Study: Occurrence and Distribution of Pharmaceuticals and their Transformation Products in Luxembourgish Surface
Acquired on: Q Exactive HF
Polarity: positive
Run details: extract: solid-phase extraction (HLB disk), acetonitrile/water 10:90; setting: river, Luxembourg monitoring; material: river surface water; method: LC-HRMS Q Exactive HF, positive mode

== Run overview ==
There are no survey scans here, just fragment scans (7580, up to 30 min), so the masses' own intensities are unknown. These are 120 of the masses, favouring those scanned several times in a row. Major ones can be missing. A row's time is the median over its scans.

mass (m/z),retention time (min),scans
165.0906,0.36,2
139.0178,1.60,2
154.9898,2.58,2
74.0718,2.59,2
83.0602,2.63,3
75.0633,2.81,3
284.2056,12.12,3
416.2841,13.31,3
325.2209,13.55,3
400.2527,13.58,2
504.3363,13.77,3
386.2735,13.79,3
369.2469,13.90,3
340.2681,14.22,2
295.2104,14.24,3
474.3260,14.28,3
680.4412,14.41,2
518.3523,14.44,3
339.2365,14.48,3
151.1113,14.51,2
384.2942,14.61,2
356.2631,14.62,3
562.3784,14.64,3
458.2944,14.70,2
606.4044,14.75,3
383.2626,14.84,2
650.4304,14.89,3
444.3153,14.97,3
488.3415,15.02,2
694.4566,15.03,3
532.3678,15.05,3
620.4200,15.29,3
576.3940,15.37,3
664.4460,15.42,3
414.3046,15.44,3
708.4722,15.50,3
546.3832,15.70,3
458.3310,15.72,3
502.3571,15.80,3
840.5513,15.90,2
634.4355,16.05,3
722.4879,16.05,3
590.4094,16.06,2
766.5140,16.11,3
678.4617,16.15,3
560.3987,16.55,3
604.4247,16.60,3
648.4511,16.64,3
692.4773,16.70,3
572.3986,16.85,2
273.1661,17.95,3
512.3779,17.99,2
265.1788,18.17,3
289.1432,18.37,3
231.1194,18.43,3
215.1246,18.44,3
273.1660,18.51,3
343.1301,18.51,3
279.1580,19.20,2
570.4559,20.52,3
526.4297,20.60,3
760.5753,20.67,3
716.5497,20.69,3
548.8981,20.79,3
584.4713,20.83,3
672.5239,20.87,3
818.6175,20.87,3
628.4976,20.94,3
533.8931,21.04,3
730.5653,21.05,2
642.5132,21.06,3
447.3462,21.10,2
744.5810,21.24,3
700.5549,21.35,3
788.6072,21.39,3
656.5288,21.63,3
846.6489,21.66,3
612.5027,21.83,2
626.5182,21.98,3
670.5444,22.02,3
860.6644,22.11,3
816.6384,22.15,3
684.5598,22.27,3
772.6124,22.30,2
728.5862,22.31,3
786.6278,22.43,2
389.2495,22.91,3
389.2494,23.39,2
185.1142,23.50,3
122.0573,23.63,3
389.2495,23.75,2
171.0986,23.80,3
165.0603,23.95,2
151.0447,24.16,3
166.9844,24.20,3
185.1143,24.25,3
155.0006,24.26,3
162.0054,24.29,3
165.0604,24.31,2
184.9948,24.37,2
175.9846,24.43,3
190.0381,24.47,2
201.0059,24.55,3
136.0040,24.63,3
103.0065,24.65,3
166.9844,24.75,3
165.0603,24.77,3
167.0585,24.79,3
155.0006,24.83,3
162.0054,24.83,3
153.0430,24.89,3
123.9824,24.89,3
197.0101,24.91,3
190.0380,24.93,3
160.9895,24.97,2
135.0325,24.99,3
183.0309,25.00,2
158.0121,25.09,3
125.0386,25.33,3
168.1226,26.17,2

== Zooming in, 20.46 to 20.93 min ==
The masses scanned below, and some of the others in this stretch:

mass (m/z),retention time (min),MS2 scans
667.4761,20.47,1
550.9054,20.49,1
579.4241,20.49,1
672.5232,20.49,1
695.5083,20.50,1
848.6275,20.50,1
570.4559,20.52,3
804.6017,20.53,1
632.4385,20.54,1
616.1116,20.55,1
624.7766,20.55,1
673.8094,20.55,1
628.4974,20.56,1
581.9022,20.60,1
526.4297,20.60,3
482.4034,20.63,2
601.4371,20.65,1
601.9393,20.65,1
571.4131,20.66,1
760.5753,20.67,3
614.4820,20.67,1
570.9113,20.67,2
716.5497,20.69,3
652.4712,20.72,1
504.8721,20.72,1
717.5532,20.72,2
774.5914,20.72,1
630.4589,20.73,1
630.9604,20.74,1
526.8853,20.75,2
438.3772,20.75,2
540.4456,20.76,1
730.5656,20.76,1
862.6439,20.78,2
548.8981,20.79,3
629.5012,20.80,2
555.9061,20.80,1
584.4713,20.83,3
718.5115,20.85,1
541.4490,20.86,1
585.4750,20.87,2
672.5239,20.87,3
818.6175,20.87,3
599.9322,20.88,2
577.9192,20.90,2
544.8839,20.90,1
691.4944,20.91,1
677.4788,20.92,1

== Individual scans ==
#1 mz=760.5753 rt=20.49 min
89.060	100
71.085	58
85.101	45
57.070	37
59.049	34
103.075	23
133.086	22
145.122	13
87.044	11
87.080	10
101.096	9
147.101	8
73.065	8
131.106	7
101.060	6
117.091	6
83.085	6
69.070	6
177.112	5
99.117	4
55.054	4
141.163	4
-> Ion C38H82NO13+, likely [M+NH4]+ of C38H78O13; structure open.
Annotated peaks:
- 57.070: C4H9+
- 59.049: C3H7O+
- 69.070: C5H9+
- 71.085: C5H11+
- 73.065: C4H9O+
- 83.085: C6H11+
- 85.101: C6H13+
- 87.044: C4H7O2+
- 87.080: C5H11O+
- 89.060: C4H9O2+
- 101.060: C5H9O2+
- 101.096: C6H13O+
- 103.075: C5H11O2+
- 117.091: C6H13O2+
- 131.106: C7H15O2+
- 133.086: C6H13O3+
- 145.122: C8H17O2+
- 147.101: C7H15O3+
- 177.112: C8H17O4+
Ranked candidates for C38H78O13 [M+NH4]+:
- CCCCCCCCCCOCC(C)OCC(C)OCC(C)OCC(C)OCCOCCOCCOCCOCCOCCOCCOCCO (in silico) (0.21)
- none of these (0.79)

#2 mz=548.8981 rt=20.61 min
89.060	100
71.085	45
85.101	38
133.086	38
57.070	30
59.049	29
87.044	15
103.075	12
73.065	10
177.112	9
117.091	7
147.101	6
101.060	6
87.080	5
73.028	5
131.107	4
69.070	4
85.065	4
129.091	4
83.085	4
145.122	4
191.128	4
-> By mass alone: 147.101 C7H15O3+, 89.060 C4H9O2+, 87.044 C4H7O2+, 85.101 C6H13+, 71.085 C5H11+, 59.049 C3H7O+, 57.070 C4H9+. Often a marker: 89.060 (polyethylene glycol unit); isomers are possible. No confident formula. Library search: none.

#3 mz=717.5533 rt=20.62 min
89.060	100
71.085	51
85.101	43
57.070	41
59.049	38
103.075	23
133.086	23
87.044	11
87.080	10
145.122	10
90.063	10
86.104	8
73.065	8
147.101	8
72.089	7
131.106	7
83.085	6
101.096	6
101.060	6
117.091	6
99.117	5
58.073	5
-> Ion C36H78NO12+, likely [M+NH4]+ of C36H74O12; structure open. What was isolated is the M+1 isotope of that ion.

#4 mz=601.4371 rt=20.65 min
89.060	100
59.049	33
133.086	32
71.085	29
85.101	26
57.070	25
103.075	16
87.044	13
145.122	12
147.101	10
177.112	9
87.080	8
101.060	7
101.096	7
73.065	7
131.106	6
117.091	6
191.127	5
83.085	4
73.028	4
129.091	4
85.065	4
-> By mass alone: 89.060 C4H9O2+, 87.044 C4H7O2+, 85.101 C6H13+, 71.085 C5H11+, 59.049 C3H7O+, 57.070 C4H9+. Often a marker: 89.060 (polyethylene glycol unit); isomers are possible. No confident formula. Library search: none.

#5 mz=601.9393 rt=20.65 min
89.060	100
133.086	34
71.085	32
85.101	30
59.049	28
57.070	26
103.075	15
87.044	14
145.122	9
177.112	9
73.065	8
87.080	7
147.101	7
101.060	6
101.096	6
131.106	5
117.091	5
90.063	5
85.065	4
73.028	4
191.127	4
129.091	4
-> By mass alone: 89.060 C4H9O2+, 87.044 C4H7O2+, 85.101 C6H13+, 71.085 C5H11+, 59.049 C3H7O+, 57.070 C4H9+. Often a marker: 89.060 (polyethylene glycol unit); isomers are possible. No confident formula. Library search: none.

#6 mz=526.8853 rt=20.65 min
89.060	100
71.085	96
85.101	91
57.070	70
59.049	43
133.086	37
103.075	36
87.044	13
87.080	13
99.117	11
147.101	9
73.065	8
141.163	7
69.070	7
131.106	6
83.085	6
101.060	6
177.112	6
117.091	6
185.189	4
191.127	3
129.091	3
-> By mass alone: 141.163 C10H21+, 99.117 C7H15+, 89.060 C4H9O2+, 87.044 C4H7O2+, 85.101 C6H13+, 83.085 C6H11+, 71.085 C5H11+, 69.070 C5H9+, 59.049 C3H7O+, 57.070 C4H9+. Often a marker: 89.060 (polyethylene glycol unit); isomers are possible. No confident formula. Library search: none.

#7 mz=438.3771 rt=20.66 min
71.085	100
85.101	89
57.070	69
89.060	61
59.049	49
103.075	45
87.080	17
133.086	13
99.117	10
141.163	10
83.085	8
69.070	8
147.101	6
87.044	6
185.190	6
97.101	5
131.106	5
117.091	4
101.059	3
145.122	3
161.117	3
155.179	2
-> Ion C23H52NO6+, likely [M+NH4]+ of C23H48O6; structure open. Likely class: Organooxygen compounds.
Annotated peaks:
- 57.070: C4H9+
- 59.049: C3H7O+
- 69.070: C5H9+
- 71.085: C5H11+
- 83.085: C6H11+
- 85.101: C6H13+
- 87.044: C4H7O2+
- 87.080: C5H11O+
- 97.101: C7H13+
- 99.117: C7H15+
- 103.075: C5H11O2+
- 131.106: C7H15O2+
- 141.163: C10H21+
- 147.101: C7H15O3+
- 185.190: C12H25O+
Ranked candidates for C23H48O6 [M+NH4]+:
- CCCCCCCCCCOCC(C)OCC(C)OCC(C)OCCOCCO (in silico) (0.16)
- none of these (0.84)

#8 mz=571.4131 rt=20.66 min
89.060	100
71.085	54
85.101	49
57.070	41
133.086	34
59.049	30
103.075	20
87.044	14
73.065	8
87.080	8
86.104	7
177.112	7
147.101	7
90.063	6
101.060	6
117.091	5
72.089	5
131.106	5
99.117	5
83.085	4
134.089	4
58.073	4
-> Ion C30H60NaO8+, likely [M+Na]+ of C30H60O8; structure open.
Annotated peaks:
- 57.070: C4H9+
- 59.049: C3H7O+
- 71.085: C5H11+
- 73.065: C4H9O+
- 83.085: C6H11+
- 85.101: C6H13+
- 87.044: C4H7O2+
- 87.080: C5H11O+
- 99.117: C7H15+
- 101.060: C5H9O2+
- 103.075: C5H11O2+
- 117.091: C6H13O2+
- 131.106: C7H15O2+
- 147.101: C7H15O3+
Ranked candidates for C30H60O8 [M+Na]+:
- CCCCCCCCCCCCCCCCCC(=O)OCCOCCOCCOCCOCCOCCO (0.17)
- none of these (0.83)

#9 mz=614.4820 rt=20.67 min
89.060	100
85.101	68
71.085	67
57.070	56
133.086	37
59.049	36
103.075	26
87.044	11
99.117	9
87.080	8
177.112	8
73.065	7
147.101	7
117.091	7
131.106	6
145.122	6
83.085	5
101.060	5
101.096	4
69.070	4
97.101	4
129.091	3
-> [M+NH4]+ of C31H64O10; a weak lead is CCCCCCCCCCOCC(C)OCC(C)OCC(C)OCCOCCOCCOCCOCCOCCO or something close to it. Likely class: Organooxygen compounds.
Annotated peaks:
- 57.070: C4H9+
- 59.049: C3H7O+
- 69.070: C5H9+
- 71.085: C5H11+
- 73.065: C4H9O+
- 83.085: C6H11+
- 85.101: C6H13+
- 87.044: C4H7O2+
- 87.080: C5H11O+
- 89.060: C4H9O2+
- 99.117: C7H15+
- 101.060: C5H9O2+
- 101.096: C6H13O+
- 103.075: C5H11O2+
- 117.091: C6H13O2+
- 131.106: C7H15O2+
- 133.086: C6H13O3+
- 145.122: C8H17O2+
- 147.101: C7H15O3+
- 177.112: C8H17O4+

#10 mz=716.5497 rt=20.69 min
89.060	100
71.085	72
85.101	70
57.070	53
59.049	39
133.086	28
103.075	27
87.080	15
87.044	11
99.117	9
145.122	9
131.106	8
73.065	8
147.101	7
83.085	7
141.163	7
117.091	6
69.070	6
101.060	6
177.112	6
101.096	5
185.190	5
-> Ion C36H78NO12+, likely [M+NH4]+ of C36H74O12; structure open. Likely class: Organooxygen compounds.
Annotated peaks:
- 57.070: C4H9+
- 59.049: C3H7O+
- 69.070: C5H9+
- 71.085: C5H11+
- 73.065: C4H9O+
- 83.085: C6H11+
- 85.101: C6H13+
- 87.044: C4H7O2+
- 87.080: C5H11O+
- 89.060: C4H9O2+
- 99.117: C7H15+
- 101.060: C5H9O2+
- 101.096: C6H13O+
- 103.075: C5H11O2+
- 117.091: C6H13O2+
- 131.106: C7H15O2+
- 133.086: C6H13O3+
- 141.163: C10H21+
- 145.122: C8H17O2+
- 147.101: C7H15O3+
- 177.112: C8H17O4+
- 185.190: C12H25O+
Ranked candidates for C36H74O12 [M+NH4]+:
- CCCCCCCCCCOCC(C)OCC(C)OCC(C)OCC(C)OCCOCCOCCOCCOCCOCCOCCO (in silico) (0.16)
- none of these (0.84)

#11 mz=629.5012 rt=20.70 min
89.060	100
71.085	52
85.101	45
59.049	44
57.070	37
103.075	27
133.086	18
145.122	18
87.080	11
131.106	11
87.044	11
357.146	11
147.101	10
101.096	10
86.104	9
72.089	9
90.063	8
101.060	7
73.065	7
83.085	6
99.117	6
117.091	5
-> Ion C32H70NO10+, likely [M+NH4]+ of C32H66O10; structure open. Likely class: Organooxygen compounds. What was isolated is the M+1 isotope of that ion.

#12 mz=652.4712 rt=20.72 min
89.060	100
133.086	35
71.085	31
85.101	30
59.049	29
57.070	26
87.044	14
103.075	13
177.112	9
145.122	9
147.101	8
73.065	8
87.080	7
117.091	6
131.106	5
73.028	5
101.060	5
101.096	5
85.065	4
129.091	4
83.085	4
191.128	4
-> By mass alone: 89.060 C4H9O2+, 87.044 C4H7O2+, 85.101 C6H13+, 71.085 C5H11+, 59.049 C3H7O+, 57.070 C4H9+. Often a marker: 89.060 (polyethylene glycol unit); isomers are possible. No confident formula. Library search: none.

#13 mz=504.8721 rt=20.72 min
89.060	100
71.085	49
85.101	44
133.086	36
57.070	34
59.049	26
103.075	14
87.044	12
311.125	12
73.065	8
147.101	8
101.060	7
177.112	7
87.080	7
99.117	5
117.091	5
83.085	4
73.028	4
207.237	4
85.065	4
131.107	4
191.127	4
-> By mass alone: 117.091 C6H13O2+, 99.117 C7H15+, 89.060 C4H9O2+, 87.044 C4H7O2+, 85.101 C6H13+, 71.085 C5H11+, 59.049 C3H7O+, 57.070 C4H9+. Often a marker: 89.060 (polyethylene glycol unit); isomers are possible. No confident formula. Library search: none.

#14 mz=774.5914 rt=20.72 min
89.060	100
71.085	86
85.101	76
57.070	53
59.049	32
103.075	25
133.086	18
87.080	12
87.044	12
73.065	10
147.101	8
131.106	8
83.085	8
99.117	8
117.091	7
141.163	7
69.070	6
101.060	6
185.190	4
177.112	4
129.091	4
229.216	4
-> Ion C39H84NO13+, likely [M+NH4]+ of C39H80O13; structure open.
Annotated peaks:
- 57.070: C4H9+
- 59.049: C3H7O+
- 69.070: C5H9+
- 71.085: C5H11+
- 73.065: C4H9O+
- 83.085: C6H11+
- 85.101: C6H13+
- 87.044: C4H7O2+
- 87.080: C5H11O+
- 89.060: C4H9O2+
- 99.117: C7H15+
- 101.060: C5H9O2+
- 103.075: C5H11O2+
- 117.091: C6H13O2+
- 131.106: C7H15O2+
- 133.086: C6H13O3+
- 141.163: C10H21+
- 147.101: C7H15O3+
- 185.190: C12H25O+
Ranked candidates for C39H80O13 [M+NH4]+:
- CCCCCCCCCCCCCCCOCCOCCOCCOCCOCCOCCOCCOCCOCCOCCOCCOCCO (0.08)
- CCCCCCCCCCCCCOCC(C)OCC(C)OCCOCCOCCOCCOCCOCCOCCOCCOCCOCCO (in silico) (0.03)
- CCCCCCCCCCCCOCC(C)OCC(C)OCC(C)OCCOCCOCCOCCOCCOCCOCCOCCOCCO (in silico) (0.03)
- none of these (0.86)

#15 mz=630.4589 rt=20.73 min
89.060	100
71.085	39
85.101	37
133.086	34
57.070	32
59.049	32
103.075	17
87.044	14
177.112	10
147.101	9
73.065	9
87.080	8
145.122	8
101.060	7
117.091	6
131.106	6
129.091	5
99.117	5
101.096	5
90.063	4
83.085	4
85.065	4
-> By mass alone: 89.060 C4H9O2+, 87.044 C4H7O2+, 85.101 C6H13+, 71.085 C5H11+, 59.049 C3H7O+, 57.070 C4H9+. Often a marker: 89.060 (polyethylene glycol unit); isomers are possible. Formula candidates: C34H64NO9+ 0.16. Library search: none.

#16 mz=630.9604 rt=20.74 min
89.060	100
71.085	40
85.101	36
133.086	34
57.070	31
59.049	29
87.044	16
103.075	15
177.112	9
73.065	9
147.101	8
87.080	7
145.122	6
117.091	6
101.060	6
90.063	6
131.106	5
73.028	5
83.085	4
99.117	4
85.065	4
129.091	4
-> By mass alone: 89.060 C4H9O2+, 87.044 C4H7O2+, 85.101 C6H13+, 73.028 C3H5O2+, 71.085 C5H11+, 59.049 C3H7O+, 57.070 C4H9+. Often a marker: 89.060 (polyethylene glycol unit); isomers are possible. No confident formula. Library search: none.

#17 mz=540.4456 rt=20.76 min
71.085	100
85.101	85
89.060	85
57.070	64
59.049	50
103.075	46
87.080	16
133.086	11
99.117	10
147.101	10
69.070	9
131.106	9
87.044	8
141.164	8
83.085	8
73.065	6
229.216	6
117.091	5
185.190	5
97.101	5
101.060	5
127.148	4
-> [M+NH4]+ of C28H58O8; a weak lead is CCCCCCCCCCCCCCOCCOCCOCCOCCOCCOCCOCCO or something close to it. Likely class: Organooxygen compounds.
Annotated peaks:
- 57.070: C4H9+
- 59.049: C3H7O+
- 69.070: C5H9+
- 71.085: C5H11+
- 73.065: C4H9O+
- 83.085: C6H11+
- 85.101: C6H13+
- 87.044: C4H7O2+
- 87.080: C5H11O+
- 97.101: C7H13+
- 99.117: C7H15+
- 101.060: C5H9O2+
- 103.075: C5H11O2+
- 117.091: C6H13O2+
- 131.106: C7H15O2+
- 141.164: C10H21+
- 147.101: C7H15O3+
- 185.190: C12H25O+
- 229.216: C14H29O2+
Ranked candidates for C28H58O8 [M+NH4]+:
- CCCCCCCCCCCCCCOCCOCCOCCOCCOCCOCCOCCO (0.48)
- none of these (0.52)

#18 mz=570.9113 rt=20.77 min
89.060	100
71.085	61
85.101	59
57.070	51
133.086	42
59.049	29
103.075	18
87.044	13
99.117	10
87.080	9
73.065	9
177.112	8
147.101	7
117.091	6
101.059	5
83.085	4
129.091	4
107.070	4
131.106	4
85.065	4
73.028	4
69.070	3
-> By mass alone: 99.117 C7H15+, 89.060 C4H9O2+, 87.044 C4H7O2+, 85.101 C6H13+, 71.085 C5H11+, 59.049 C3H7O+, 57.070 C4H9+. Often a marker: 89.060 (polyethylene glycol unit); isomers are possible. No confident formula. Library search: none.

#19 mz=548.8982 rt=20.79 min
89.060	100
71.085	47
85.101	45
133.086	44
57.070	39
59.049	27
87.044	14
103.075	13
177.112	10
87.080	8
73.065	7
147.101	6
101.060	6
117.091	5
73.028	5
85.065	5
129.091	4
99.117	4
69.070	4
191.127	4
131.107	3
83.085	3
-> By mass alone: 89.060 C4H9O2+, 87.044 C4H7O2+, 85.101 C6H13+, 71.085 C5H11+, 59.049 C3H7O+, 57.070 C4H9+. Often a marker: 89.060 (polyethylene glycol unit); isomers are possible. No confident formula. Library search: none.

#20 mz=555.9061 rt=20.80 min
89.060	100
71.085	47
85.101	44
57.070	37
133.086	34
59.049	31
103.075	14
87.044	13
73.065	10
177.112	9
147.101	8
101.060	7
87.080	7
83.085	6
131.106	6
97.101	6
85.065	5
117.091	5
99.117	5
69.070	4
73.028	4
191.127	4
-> By mass alone: 147.101 C7H15O3+, 97.101 C7H13+, 89.060 C4H9O2+, 87.044 C4H7O2+, 85.101 C6H13+, 83.085 C6H11+, 71.085 C5H11+, 59.049 C3H7O+, 57.070 C4H9+. Often a marker: 89.060 (polyethylene glycol unit); isomers are possible. No confident formula. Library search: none.

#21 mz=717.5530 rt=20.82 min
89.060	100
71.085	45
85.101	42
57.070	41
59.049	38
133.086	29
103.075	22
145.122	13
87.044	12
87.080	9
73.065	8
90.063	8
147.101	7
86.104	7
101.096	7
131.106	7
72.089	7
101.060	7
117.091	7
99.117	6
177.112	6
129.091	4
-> Tentative composition C36H78NO12+. What was isolated is the M+1 isotope of that ion.

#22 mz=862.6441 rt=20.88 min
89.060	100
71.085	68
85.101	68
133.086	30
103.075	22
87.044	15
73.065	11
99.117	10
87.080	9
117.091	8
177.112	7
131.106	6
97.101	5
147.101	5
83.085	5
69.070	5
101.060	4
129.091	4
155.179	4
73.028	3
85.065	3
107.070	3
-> Ion C43H92NO15+, likely [M+NH4]+ of C43H88O15; structure open. Likely class: Organooxygen compounds.
Annotated peaks:
- 69.070: C5H9+
- 71.085: C5H11+
- 73.065: C4H9O+
- 83.085: C6H11+
- 85.101: C6H13+
- 87.044: C4H7O2+
- 87.080: C5H11O+
- 89.060: C4H9O2+
- 97.101: C7H13+
- 99.117: C7H15+
- 101.060: C5H9O2+
- 103.075: C5H11O2+
- 117.091: C6H13O2+
- 129.091: C7H13O2+
- 131.106: C7H15O2+
- 133.086: C6H13O3+
- 147.101: C7H15O3+
- 177.112: C8H17O4+

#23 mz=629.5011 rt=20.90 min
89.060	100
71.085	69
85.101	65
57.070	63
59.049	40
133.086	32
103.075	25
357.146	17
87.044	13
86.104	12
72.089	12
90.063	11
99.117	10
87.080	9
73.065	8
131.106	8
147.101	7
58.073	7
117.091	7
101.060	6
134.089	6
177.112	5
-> Ion C32H70NO10+, likely [M+NH4]+ of C32H66O10; structure open. Likely class: Organooxygen compounds. What was isolated is the M+1 isotope of that ion.

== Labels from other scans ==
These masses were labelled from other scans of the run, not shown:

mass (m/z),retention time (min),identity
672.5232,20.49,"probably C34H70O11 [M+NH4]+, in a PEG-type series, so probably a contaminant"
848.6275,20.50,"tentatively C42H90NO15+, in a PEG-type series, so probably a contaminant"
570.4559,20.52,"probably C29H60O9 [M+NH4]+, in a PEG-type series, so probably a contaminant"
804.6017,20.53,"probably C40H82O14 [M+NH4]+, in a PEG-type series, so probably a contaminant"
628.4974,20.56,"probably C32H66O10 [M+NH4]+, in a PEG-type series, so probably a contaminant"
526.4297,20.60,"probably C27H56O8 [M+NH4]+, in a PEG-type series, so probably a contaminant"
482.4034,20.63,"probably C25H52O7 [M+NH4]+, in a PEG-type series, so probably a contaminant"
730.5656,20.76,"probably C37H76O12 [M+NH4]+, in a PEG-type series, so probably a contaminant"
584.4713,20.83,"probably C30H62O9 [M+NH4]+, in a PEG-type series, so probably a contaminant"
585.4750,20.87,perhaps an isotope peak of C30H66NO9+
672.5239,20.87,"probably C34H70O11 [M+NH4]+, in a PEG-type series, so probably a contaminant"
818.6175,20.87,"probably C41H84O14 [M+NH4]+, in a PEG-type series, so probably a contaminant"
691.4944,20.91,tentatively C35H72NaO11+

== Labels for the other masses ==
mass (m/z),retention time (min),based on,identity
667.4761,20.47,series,"likely an ethoxylated polymer, in a series 44.026 Da apart in neutral mass"
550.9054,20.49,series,"likely an ethoxylated polymer, in a series 44.026 Da apart in neutral mass"
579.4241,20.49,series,"likely an ethoxylated polymer, in a series 44.026 Da apart in neutral mass"
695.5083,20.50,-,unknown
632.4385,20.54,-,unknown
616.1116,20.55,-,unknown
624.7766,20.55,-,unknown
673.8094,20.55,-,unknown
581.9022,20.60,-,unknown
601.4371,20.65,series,"likely an ethoxylated polymer, in a series 44.026 Da apart in neutral mass"
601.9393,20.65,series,"likely an ethoxylated polymer, in a series 44.026 Da apart in neutral mass"
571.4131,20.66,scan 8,probably C30H60O8 [M+Na]+
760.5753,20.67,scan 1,"probably C38H78O13 [M+NH4]+, in a PEG-type series, so probably a contaminant"
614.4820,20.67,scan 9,"tentatively CCCCCCCCCCOCC(C)OCC(C)OCC(C)OCCOCCOCCOCCOCCOCCO or an isomer, C31H64O10 [M+NH4]+, usually a lab contaminant"
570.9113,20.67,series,"likely an ethoxylated polymer, in a series 44.026 Da apart in neutral mass"
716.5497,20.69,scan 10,"probably C36H74O12 [M+NH4]+, in a PEG-type series, so probably a contaminant"
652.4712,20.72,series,"likely an ethoxylated polymer, in a series 44.026 Da apart in neutral mass"
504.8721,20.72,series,"likely an ethoxylated polymer, in a series 44.026 Da apart in neutral mass"
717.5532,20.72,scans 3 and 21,perhaps an isotope peak of C36H78NO12+
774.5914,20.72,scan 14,"probably C39H80O13 [M+NH4]+, in a PEG-type series, so probably a contaminant"
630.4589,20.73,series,"likely an ethoxylated polymer, in a series 44.026 Da apart in neutral mass"
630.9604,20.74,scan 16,unknown
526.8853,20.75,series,"likely an ethoxylated polymer, in a series 44.026 Da apart in neutral mass"
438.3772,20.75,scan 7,"probably C23H48O6 [M+NH4]+, in a PEG-type series, so probably a contaminant"
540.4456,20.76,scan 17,"tentatively CCCCCCCCCCCCCCOCCOCCOCCOCCOCCOCCOCCO or an isomer, C28H58O8 [M+NH4]+, usually a lab contaminant"
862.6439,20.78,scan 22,"probably C43H88O15 [M+NH4]+, in a PEG-type series, so probably a contaminant"
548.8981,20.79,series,"likely an ethoxylated polymer, in a series 44.026 Da apart in neutral mass"
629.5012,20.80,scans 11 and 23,perhaps an isotope peak of C32H70NO10+
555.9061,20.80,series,"likely an ethoxylated polymer, in a series 44.026 Da apart in neutral mass"
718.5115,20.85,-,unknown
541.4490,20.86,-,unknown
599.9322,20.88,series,"likely an ethoxylated polymer, in a series 44.026 Da apart in neutral mass"
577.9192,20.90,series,"likely an ethoxylated polymer, in a series 44.026 Da apart in neutral mass"
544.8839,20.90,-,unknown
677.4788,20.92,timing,"probably [M+Na]+ of the molecule that gives 672.5239 (C34H70O11), in a PEG-type series, so probably a contaminant"

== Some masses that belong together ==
- At 20.87 min, 2 masses probably come from one molecule, C34H70O11, in a PEG-type series, so probably a contaminant: 672.5239 [M+NH4]+ and 677.4788 [M+Na]+.